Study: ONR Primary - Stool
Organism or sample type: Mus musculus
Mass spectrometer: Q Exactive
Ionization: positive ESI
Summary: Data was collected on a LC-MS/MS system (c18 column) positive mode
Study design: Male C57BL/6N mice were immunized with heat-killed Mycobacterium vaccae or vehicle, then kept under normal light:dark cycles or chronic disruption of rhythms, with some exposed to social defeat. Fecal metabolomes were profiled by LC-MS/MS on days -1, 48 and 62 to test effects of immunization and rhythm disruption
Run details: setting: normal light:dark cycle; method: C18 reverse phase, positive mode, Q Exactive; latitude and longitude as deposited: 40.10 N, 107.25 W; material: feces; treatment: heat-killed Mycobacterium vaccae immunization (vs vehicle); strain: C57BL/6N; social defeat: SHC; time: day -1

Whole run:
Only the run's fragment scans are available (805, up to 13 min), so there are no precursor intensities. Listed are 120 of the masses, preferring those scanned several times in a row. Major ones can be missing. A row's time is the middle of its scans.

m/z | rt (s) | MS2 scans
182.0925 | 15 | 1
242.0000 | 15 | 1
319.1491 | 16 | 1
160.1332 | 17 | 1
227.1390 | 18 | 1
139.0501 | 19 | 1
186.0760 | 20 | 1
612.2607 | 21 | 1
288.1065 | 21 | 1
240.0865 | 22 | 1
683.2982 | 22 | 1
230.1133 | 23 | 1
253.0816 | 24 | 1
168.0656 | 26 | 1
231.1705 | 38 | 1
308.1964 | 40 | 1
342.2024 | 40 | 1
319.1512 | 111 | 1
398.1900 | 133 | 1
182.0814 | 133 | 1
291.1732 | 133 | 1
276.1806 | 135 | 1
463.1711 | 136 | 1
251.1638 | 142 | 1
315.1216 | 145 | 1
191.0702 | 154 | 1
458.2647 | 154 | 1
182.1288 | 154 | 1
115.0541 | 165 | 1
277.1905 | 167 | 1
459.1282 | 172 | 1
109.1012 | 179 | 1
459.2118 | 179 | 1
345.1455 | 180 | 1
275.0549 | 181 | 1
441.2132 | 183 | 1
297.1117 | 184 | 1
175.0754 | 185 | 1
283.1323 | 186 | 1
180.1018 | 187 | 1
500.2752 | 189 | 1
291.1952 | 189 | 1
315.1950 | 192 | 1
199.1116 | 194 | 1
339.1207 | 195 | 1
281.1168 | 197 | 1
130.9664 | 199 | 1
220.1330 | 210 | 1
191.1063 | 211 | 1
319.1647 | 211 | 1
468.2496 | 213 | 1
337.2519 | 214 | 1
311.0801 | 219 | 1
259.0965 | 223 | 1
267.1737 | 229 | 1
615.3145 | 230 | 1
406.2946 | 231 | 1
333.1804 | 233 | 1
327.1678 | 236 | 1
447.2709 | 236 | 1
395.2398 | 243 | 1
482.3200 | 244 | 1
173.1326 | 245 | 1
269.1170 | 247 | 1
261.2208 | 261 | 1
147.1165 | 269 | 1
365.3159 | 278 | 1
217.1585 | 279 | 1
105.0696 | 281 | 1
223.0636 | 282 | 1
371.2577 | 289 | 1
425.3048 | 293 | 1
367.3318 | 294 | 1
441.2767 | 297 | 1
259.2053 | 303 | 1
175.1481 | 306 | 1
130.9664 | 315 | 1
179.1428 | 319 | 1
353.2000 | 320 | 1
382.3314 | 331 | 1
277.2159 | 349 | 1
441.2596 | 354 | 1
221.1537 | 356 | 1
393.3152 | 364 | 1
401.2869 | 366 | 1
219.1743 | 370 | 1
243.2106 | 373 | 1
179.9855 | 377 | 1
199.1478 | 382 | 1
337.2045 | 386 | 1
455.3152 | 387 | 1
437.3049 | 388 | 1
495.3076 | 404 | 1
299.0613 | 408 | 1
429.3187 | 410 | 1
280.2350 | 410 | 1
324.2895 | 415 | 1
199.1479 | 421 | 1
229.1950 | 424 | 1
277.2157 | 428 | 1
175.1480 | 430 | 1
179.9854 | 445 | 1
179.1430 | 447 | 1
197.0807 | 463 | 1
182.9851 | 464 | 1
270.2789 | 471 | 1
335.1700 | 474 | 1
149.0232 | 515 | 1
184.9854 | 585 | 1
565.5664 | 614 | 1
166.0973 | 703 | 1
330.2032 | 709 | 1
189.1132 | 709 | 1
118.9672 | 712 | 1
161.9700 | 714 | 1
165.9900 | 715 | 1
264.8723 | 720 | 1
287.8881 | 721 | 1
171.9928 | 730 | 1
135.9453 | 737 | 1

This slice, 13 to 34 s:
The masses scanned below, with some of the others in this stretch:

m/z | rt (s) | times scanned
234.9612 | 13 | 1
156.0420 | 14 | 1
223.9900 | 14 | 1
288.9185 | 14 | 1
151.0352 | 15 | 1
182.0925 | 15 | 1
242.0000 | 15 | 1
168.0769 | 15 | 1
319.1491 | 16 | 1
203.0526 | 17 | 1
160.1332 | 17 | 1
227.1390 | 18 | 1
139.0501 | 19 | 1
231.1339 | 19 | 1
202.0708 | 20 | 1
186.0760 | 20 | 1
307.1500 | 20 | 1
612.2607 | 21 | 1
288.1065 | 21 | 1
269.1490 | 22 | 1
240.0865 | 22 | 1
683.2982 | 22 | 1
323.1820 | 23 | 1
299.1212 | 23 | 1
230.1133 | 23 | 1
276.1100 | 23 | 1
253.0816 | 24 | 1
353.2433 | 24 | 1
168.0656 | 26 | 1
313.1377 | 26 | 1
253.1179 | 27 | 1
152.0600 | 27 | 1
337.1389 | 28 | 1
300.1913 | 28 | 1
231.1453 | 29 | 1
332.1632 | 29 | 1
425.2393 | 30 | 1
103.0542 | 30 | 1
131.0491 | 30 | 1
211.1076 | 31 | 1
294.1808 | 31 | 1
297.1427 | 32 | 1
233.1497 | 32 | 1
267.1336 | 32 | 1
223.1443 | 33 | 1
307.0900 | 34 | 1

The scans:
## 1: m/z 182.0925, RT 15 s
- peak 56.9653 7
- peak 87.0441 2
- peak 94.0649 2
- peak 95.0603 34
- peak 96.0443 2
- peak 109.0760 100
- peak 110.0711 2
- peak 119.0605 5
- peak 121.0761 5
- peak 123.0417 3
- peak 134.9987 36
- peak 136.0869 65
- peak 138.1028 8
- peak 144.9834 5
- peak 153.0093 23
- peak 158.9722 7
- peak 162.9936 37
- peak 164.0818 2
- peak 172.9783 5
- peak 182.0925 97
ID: Ion C8H12N3O2+, likely [M+H]+ of C8H11N3O2; structure open. Estimated probability 0.92.
Peaks:
- m/z 182.0925 C8H12N3O2+ (precursor)
- m/z 138.1028 C7H12N3+
- m/z 136.0869 C7H10N3+
- m/z 121.0761 C7H9N2+
- m/z 119.0605 C7H7N2+
- m/z 109.0760 C6H9N2+
- m/z 95.0603 C5H7N2+
Chance of each structure for C8H11N3O2 [M+H]+:
- 0.36 CC1NC(C(=O)O)Cc2[nH]cnc21
- 0.10 CC1(C(=O)O)Cc2nc[nH]c2CN1
- 0.04 CC1(C(=O)O)NCCc2[nH]cnc21
- 0.03 Cn1cnc2c1CC(C(=O)O)NC2
- 0.47 something else

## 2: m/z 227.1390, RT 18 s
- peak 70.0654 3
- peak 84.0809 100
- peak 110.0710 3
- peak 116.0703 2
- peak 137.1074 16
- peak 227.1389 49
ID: Ion C11H19N2O3+, likely [M+H]+ of C11H18N2O3; structure open. Estimated probability 0.97.
Peaks:
- m/z 227.1389 C11H19N2O3+ (precursor)
- m/z 137.1074 C8H13N2+
- m/z 84.0809 C5H10N+
Chance of each structure for C11H18N2O3 [M+H]+:
- 0.19 1-(piperidine-2-carbonyl)pyrrolidine-2-carboxylic acid, O=C(O)C1CCCN1C(=O)C1CCCCN1
- 0.81 something else

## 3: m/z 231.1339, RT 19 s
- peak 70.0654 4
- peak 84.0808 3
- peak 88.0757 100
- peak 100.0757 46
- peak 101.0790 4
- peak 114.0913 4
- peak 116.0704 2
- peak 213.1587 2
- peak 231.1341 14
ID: Ion C10H19N2O4+, likely [M+H]+ of C10H18N2O4; structure open. Estimated probability 0.97. Class: Carboxylic acids and derivatives.
Peaks:
- m/z 231.1341 C10H19N2O4+ (precursor)
- m/z 114.0913 C6H12NO+
- m/z 100.0757 C5H10NO+
- m/z 88.0757 C4H10NO+

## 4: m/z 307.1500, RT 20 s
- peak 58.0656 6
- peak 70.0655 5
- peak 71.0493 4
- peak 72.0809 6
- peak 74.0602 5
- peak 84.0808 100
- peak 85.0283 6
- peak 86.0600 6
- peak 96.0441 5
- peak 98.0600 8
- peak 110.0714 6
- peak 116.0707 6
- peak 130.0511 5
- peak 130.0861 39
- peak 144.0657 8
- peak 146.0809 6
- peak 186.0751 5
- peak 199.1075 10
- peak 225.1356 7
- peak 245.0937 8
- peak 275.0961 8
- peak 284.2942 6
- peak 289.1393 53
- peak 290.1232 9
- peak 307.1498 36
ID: Ion C12H23N2O7+, likely [M+H]+ of C12H22N2O7; structure open. Estimated probability 0.76.
Peaks:
- m/z 307.1498 C12H23N2O7+ (precursor)
- m/z 290.1232 C12H20NO7+
- m/z 289.1393 C12H21N2O6+
- m/z 199.1075 C9H15N2O3+
- m/z 146.0809 C6H12NO3+
- m/z 144.0657 C6H10NO3+
- m/z 130.0861 C6H12NO2+
- m/z 116.0707 C5H10NO2+
- m/z 98.0600 C5H8NO+
- m/z 96.0441 C5H6NO+
- m/z 86.0600 C4H8NO+
- m/z 85.0283 C4H5O2+
- m/z 84.0808 C5H10N+
- m/z 74.0602 C3H8NO+
- m/z 72.0809 C4H10N+
- m/z 71.0493 C4H7O+
- m/z 70.0655 C4H8N+
- m/z 58.0656 C3H8N+

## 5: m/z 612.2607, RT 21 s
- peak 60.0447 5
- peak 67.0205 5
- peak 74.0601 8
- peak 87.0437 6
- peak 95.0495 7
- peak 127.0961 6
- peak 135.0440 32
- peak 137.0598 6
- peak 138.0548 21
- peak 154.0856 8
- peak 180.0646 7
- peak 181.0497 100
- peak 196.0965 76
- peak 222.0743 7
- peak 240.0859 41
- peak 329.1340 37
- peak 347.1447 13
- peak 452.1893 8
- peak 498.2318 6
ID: By mass alone: 138.0548 C7H8NO2+, 95.0495 C6H7O+, 87.0437 C4H7O2+, 74.0601 C3H8NO+, 60.0447 C2H6NO+.

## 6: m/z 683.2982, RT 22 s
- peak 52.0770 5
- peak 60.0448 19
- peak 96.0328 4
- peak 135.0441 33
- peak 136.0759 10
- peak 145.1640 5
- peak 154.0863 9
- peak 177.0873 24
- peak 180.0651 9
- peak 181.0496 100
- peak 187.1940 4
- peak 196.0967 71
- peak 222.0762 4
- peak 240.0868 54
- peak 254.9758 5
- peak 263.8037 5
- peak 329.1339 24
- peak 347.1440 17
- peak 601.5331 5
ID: By mass alone: 154.0863 C8H12NO2+, 136.0759 C8H10NO+, 60.0448 C2H6NO+.

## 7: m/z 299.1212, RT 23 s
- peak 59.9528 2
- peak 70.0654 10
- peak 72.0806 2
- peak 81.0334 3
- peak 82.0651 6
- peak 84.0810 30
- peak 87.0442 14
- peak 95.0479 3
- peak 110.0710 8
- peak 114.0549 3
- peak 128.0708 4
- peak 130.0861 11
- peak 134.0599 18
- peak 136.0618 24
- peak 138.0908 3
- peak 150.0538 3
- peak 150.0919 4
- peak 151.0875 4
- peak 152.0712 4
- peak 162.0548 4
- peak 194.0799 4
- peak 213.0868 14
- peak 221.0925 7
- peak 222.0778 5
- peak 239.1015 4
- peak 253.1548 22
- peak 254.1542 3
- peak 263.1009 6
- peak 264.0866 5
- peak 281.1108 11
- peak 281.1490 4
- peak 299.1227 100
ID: Ion formula C11H20N2NaO6+; adduct and structure open. This ion alone may not settle the call. Estimated probability 0.95.
Peaks:
- m/z 299.1227 C11H20N2NaO6+ (precursor)
- m/z 281.1108 C11H18N2NaO5+
- m/z 221.0925 C11H13N2O3+
- m/z 213.0868 C9H13N2O4+
- m/z 162.0548 C9H8NO2+
- m/z 152.0712 C8H10NO2+
- m/z 151.0875 C8H11N2O+
- m/z 150.0919 C9H12NO+
- m/z 138.0908 C8H12NO+
- m/z 134.0599 C8H8NO+
- m/z 130.0861 C6H12NO2+
- m/z 128.0708 C6H10NO2+
- m/z 114.0549 C5H8NO2+
- m/z 87.0442 C4H7O2+
- m/z 84.0810 C5H10N+
- m/z 82.0651 C5H8N+
- m/z 81.0334 C5H5O+
- m/z 72.0806 C4H10N+
- m/z 70.0654 C4H8N+

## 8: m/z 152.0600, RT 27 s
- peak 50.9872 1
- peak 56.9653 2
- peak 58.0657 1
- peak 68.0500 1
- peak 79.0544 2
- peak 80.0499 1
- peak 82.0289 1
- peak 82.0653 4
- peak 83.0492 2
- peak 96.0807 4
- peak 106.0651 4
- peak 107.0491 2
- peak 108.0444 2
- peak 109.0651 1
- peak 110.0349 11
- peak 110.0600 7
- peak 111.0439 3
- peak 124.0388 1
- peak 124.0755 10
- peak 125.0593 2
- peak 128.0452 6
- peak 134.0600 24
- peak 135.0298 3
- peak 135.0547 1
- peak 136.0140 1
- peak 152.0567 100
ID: By mass alone: 110.0600 C6H8NO+, 108.0444 C6H6NO+, 107.0491 C7H7O+, 106.0651 C7H8N+, 83.0492 C5H7O+, 82.0653 C5H8N+, 80.0499 C5H6N+, 79.0544 C6H7+.

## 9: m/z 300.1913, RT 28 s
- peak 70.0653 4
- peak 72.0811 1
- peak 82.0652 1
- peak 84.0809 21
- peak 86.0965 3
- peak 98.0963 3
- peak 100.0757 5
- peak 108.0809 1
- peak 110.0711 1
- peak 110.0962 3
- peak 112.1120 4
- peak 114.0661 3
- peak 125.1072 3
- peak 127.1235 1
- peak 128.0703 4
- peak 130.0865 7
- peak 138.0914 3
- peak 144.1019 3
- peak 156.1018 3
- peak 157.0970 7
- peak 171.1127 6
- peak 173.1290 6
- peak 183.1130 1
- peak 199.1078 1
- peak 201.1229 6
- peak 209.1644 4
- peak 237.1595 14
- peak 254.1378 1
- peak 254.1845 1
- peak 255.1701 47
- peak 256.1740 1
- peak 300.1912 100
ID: Ion formula probably C14H26N3O4+. This scan alone may not settle the call. Estimated probability 0.72.
Peaks:
- m/z 300.1912 C14H26N3O4+ (precursor)
- m/z 255.1701 C13H23N2O3+
- m/z 237.1595 C13H21N2O2+
- m/z 209.1644 C12H21N2O+
- m/z 201.1229 C9H17N2O3+
- m/z 173.1290 C8H17N2O2+
- m/z 171.1127 C8H15N2O2+
- m/z 157.0970 C7H13N2O2+
- m/z 156.1018 C8H14NO2+
- m/z 144.1019 C7H14NO2+
- m/z 138.0914 C8H12NO+
- m/z 130.0865 C6H12NO2+
- m/z 128.0703 C6H10NO2+
- m/z 125.1072 C7H13N2+
- m/z 114.0661 C4H8N3O+
- m/z 112.1120 C7H14N+
- m/z 110.0962 C7H12N+
- m/z 100.0757 C5H10NO+
- m/z 98.0963 C6H12N+
- m/z 86.0965 C5H12N+
- m/z 84.0809 C5H10N+
- m/z 70.0653 C4H8N+

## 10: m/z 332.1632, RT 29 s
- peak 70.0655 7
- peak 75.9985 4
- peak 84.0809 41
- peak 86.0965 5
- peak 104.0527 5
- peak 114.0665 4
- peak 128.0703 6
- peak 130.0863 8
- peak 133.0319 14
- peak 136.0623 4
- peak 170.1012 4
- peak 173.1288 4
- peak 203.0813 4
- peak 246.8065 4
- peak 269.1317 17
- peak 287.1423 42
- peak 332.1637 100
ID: Ion formula probably C14H26N3O4S+. Estimated probability 0.55.
Peaks:
- m/z 332.1637 C14H26N3O4S+ (precursor)
- m/z 287.1423 C13H23N2O3S+
- m/z 269.1317 C13H21N2O2S+
- m/z 203.0813 C11H11N2O2+
- m/z 173.1288 C8H17N2O2+
- m/z 133.0319 C5H9O2S+
- m/z 130.0863 C6H12NO2+
- m/z 128.0703 C6H10NO2+
- m/z 114.0665 C4H8N3O+
- m/z 104.0527 C4H10NS+
- m/z 86.0965 C5H12N+
- m/z 84.0809 C5H10N+
- m/z 70.0655 C4H8N+

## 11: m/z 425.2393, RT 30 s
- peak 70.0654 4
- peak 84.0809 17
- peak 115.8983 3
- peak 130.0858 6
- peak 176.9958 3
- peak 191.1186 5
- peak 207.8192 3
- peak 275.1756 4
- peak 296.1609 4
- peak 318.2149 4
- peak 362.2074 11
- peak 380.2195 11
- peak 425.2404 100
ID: Ion C20H33N4O6+, likely [M+H]+ of C20H32N4O6; structure open. Estimated probability 0.71. Class: Carboxylic acids and derivatives.
Peaks:
- m/z 425.2404 C20H33N4O6+ (precursor)
- m/z 380.2195 C19H30N3O5+
- m/z 362.2074 C19H28N3O4+
- m/z 296.1609 C14H22N3O4+
- m/z 275.1756 C16H23N2O2+
- m/z 191.1186 C11H15N2O+
- m/z 130.0858 C6H12NO2+
- m/z 84.0809 C5H10N+
- m/z 70.0654 C4H8N+

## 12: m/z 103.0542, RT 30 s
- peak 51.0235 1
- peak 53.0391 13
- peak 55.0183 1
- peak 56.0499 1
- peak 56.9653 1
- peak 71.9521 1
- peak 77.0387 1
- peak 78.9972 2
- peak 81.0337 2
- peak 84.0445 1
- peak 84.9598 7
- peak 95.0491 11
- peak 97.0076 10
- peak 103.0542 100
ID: Ion formula C8H7+; adduct and structure open. This scan alone may not settle the call.

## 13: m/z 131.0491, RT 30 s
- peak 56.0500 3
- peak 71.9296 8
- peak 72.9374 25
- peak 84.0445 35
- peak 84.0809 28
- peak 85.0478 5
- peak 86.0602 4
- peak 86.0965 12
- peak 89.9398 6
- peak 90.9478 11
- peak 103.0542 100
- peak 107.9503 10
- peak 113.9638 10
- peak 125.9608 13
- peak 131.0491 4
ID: Mass differences fit CO to 103.0542. By mass alone: 103.0542 C8H7+, 84.0809 C5H10N+. Possible markers: 84.0809 (lysine or pipecolate immonium).

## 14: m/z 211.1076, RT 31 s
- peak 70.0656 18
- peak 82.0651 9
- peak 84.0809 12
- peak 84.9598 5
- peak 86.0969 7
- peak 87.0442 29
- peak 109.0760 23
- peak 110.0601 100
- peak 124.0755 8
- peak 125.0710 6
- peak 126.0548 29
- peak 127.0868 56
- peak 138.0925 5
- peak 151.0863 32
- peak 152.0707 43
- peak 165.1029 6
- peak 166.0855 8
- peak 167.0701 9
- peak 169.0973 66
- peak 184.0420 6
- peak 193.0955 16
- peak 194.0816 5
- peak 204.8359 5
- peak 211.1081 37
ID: Ion C10H15N2O3+, likely [M+H]+ of C10H14N2O3; structure open. Estimated probability 0.76.
Peaks:
- m/z 211.1081 C10H15N2O3+ (precursor)
- m/z 194.0816 C10H12NO3+
- m/z 169.0973 C8H13N2O2+
- m/z 167.0701 C9H11O3+
- m/z 166.0855 C9H12NO2+
- m/z 165.1029 C9H13N2O+
- m/z 152.0707 C8H10NO2+
- m/z 151.0863 C8H11N2O+
- m/z 127.0868 C6H11N2O+
- m/z 126.0548 C6H8NO2+
- m/z 125.0710 C6H9N2O+
- m/z 124.0755 C7H10NO+
- m/z 110.0601 C6H8NO+
- m/z 109.0760 C6H9N2+
- m/z 87.0442 C4H7O2+
- m/z 86.0969 C5H12N+
- m/z 84.0809 C5H10N+
- m/z 82.0651 C5H8N+
- m/z 70.0656 C4H8N+

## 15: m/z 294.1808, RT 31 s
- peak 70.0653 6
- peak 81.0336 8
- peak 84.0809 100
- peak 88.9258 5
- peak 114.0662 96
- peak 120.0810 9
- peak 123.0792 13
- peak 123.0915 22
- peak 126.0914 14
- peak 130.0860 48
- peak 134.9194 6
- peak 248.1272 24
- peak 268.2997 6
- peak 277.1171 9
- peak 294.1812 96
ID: Ion C15H24N3O3+, likely [M+H]+ of C15H23N3O3; structure open. This scan alone may not settle the call. Estimated probability 0.86.
Peaks:
- m/z 294.1812 C15H24N3O3+ (precursor)
- m/z 248.1272 C14H18NO3+
- m/z 130.0860 C6H12NO2+
- m/z 126.0914 C7H12NO+
- m/z 123.0915 C7H11N2+
- m/z 123.0792 C6H9N3+•
- m/z 120.0810 C8H10N+
- m/z 114.0662 C4H8N3O+
- m/z 84.0809 C5H10N+
- m/z 81.0336 C5H5O+
- m/z 70.0653 C4H8N+
Chance of each structure for C15H23N3O3 [M+H]+:
- 0.46 Lysylphenylalanine, NCCCCC(N)C(=O)NC(Cc1ccccc1)C(=O)O
- 0.05 phenylalanyllysine, NCCCCC(NC(=O)C(N)Cc1ccccc1)C(=O)O
- 0.49 something else

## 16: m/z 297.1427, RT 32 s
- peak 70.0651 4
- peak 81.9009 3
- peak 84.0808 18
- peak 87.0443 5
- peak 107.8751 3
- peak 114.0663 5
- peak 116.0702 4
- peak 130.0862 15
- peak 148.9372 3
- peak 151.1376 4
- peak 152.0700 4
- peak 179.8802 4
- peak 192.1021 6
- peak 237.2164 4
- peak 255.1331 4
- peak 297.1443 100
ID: Ion C14H21N2O5+, likely [M+H]+ of C14H20N2O5; structure open. This scan alone may not settle the call. Estimated probability 0.84.
Peaks:
- m/z 297.1443 C14H21N2O5+ (precursor)
- m/z 255.1331 C12H19N2O4+
- m/z 192.1021 C11H14NO2+
- m/z 152.0700 C8H10NO2+
- m/z 130.0862 C6H12NO2+
- m/z 116.0702 C5H10NO2+
- m/z 87.0443 C4H7O2+
- m/z 84.0808 C5H10N+
- m/z 70.0651 C4H8N+

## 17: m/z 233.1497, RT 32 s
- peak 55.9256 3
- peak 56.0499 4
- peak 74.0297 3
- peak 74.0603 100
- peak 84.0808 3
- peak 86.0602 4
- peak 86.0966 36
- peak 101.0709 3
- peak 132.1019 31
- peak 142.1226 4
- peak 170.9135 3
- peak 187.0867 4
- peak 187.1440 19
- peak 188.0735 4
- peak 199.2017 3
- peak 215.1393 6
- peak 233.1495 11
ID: Ion C10H21N2O4+, likely [M+H]+ of C10H20N2O4; structure open. Estimated probability 0.97.
Peaks:
- m/z 233.1495 C10H21N2O4+ (precursor)
- m/z 215.1393 C10H19N2O3+
- m/z 187.1440 C9H19N2O2+
- m/z 132.1019 C6H14NO2+
- m/z 86.0966 C5H12N+
- m/z 86.0602 C4H8NO+
- m/z 74.0603 C3H8NO+

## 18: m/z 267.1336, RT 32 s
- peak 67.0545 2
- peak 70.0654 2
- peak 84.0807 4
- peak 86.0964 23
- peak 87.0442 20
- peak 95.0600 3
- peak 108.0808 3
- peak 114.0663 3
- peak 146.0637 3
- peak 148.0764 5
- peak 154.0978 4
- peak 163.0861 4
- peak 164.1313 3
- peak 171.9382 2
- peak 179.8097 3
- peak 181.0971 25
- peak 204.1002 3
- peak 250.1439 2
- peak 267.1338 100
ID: Ion formula probably C13H19N2O4+. This scan alone may not settle the call. Estimated probability 0.82.
Peaks:
- m/z 267.1338 C13H19N2O4+ (precursor)
- m/z 181.0971 C9H13N2O2+
- m/z 164.1313 C10H16N2+•
- m/z 163.0861 C9H11N2O+
- m/z 148.0764 C9H10NO+
- m/z 108.0808 C7H10N+
- m/z 95.0600 C5H7N2+
- m/z 87.0442 C4H7O2+
- m/z 86.0964 C5H12N+
- m/z 84.0807 C5H10N+
- m/z 70.0654 C4H8N+
- m/z 67.0545 C5H7+

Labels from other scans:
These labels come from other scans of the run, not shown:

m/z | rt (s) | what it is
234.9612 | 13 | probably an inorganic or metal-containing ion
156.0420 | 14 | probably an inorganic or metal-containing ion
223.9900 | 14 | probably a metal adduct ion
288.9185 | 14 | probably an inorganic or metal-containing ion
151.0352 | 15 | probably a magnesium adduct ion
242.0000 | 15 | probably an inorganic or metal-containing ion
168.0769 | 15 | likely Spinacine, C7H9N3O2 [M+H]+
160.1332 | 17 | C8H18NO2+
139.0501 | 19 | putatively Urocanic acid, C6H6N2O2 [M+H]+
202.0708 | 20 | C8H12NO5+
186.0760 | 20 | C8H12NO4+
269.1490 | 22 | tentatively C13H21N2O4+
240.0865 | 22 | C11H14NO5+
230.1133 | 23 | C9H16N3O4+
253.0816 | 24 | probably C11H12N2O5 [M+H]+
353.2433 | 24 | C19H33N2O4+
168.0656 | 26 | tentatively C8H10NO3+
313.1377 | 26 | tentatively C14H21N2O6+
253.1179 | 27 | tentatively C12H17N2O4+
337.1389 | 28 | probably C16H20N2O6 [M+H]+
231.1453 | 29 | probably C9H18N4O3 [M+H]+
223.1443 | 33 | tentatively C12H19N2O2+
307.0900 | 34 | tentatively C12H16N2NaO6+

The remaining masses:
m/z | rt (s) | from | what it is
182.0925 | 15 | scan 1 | probably C8H11N3O2 [M+H]+
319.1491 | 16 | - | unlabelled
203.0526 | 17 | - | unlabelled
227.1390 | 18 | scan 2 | probably C11H18N2O3 [M+H]+
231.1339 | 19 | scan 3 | probably C10H18N2O4 [M+H]+
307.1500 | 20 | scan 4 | probably C12H22N2O7 [M+H]+
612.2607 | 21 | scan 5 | unlabelled
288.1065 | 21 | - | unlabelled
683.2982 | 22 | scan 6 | unlabelled
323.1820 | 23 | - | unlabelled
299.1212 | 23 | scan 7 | probably C11H20N2NaO6+
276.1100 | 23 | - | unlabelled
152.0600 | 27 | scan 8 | unlabelled
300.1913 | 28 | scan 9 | tentatively C14H26N3O4+
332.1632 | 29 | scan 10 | tentatively C14H26N3O4S+
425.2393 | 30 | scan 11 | probably C20H32N4O6 [M+H]+
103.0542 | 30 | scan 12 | probably C8H7+
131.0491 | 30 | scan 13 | unlabelled
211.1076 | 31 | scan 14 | probably C10H14N2O3 [M+H]+
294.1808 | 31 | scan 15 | probably C15H23N3O3 [M+H]+
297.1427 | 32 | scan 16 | probably C14H20N2O5 [M+H]+
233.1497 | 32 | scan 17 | probably C10H20N2O4 [M+H]+
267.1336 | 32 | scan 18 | tentatively C13H19N2O4+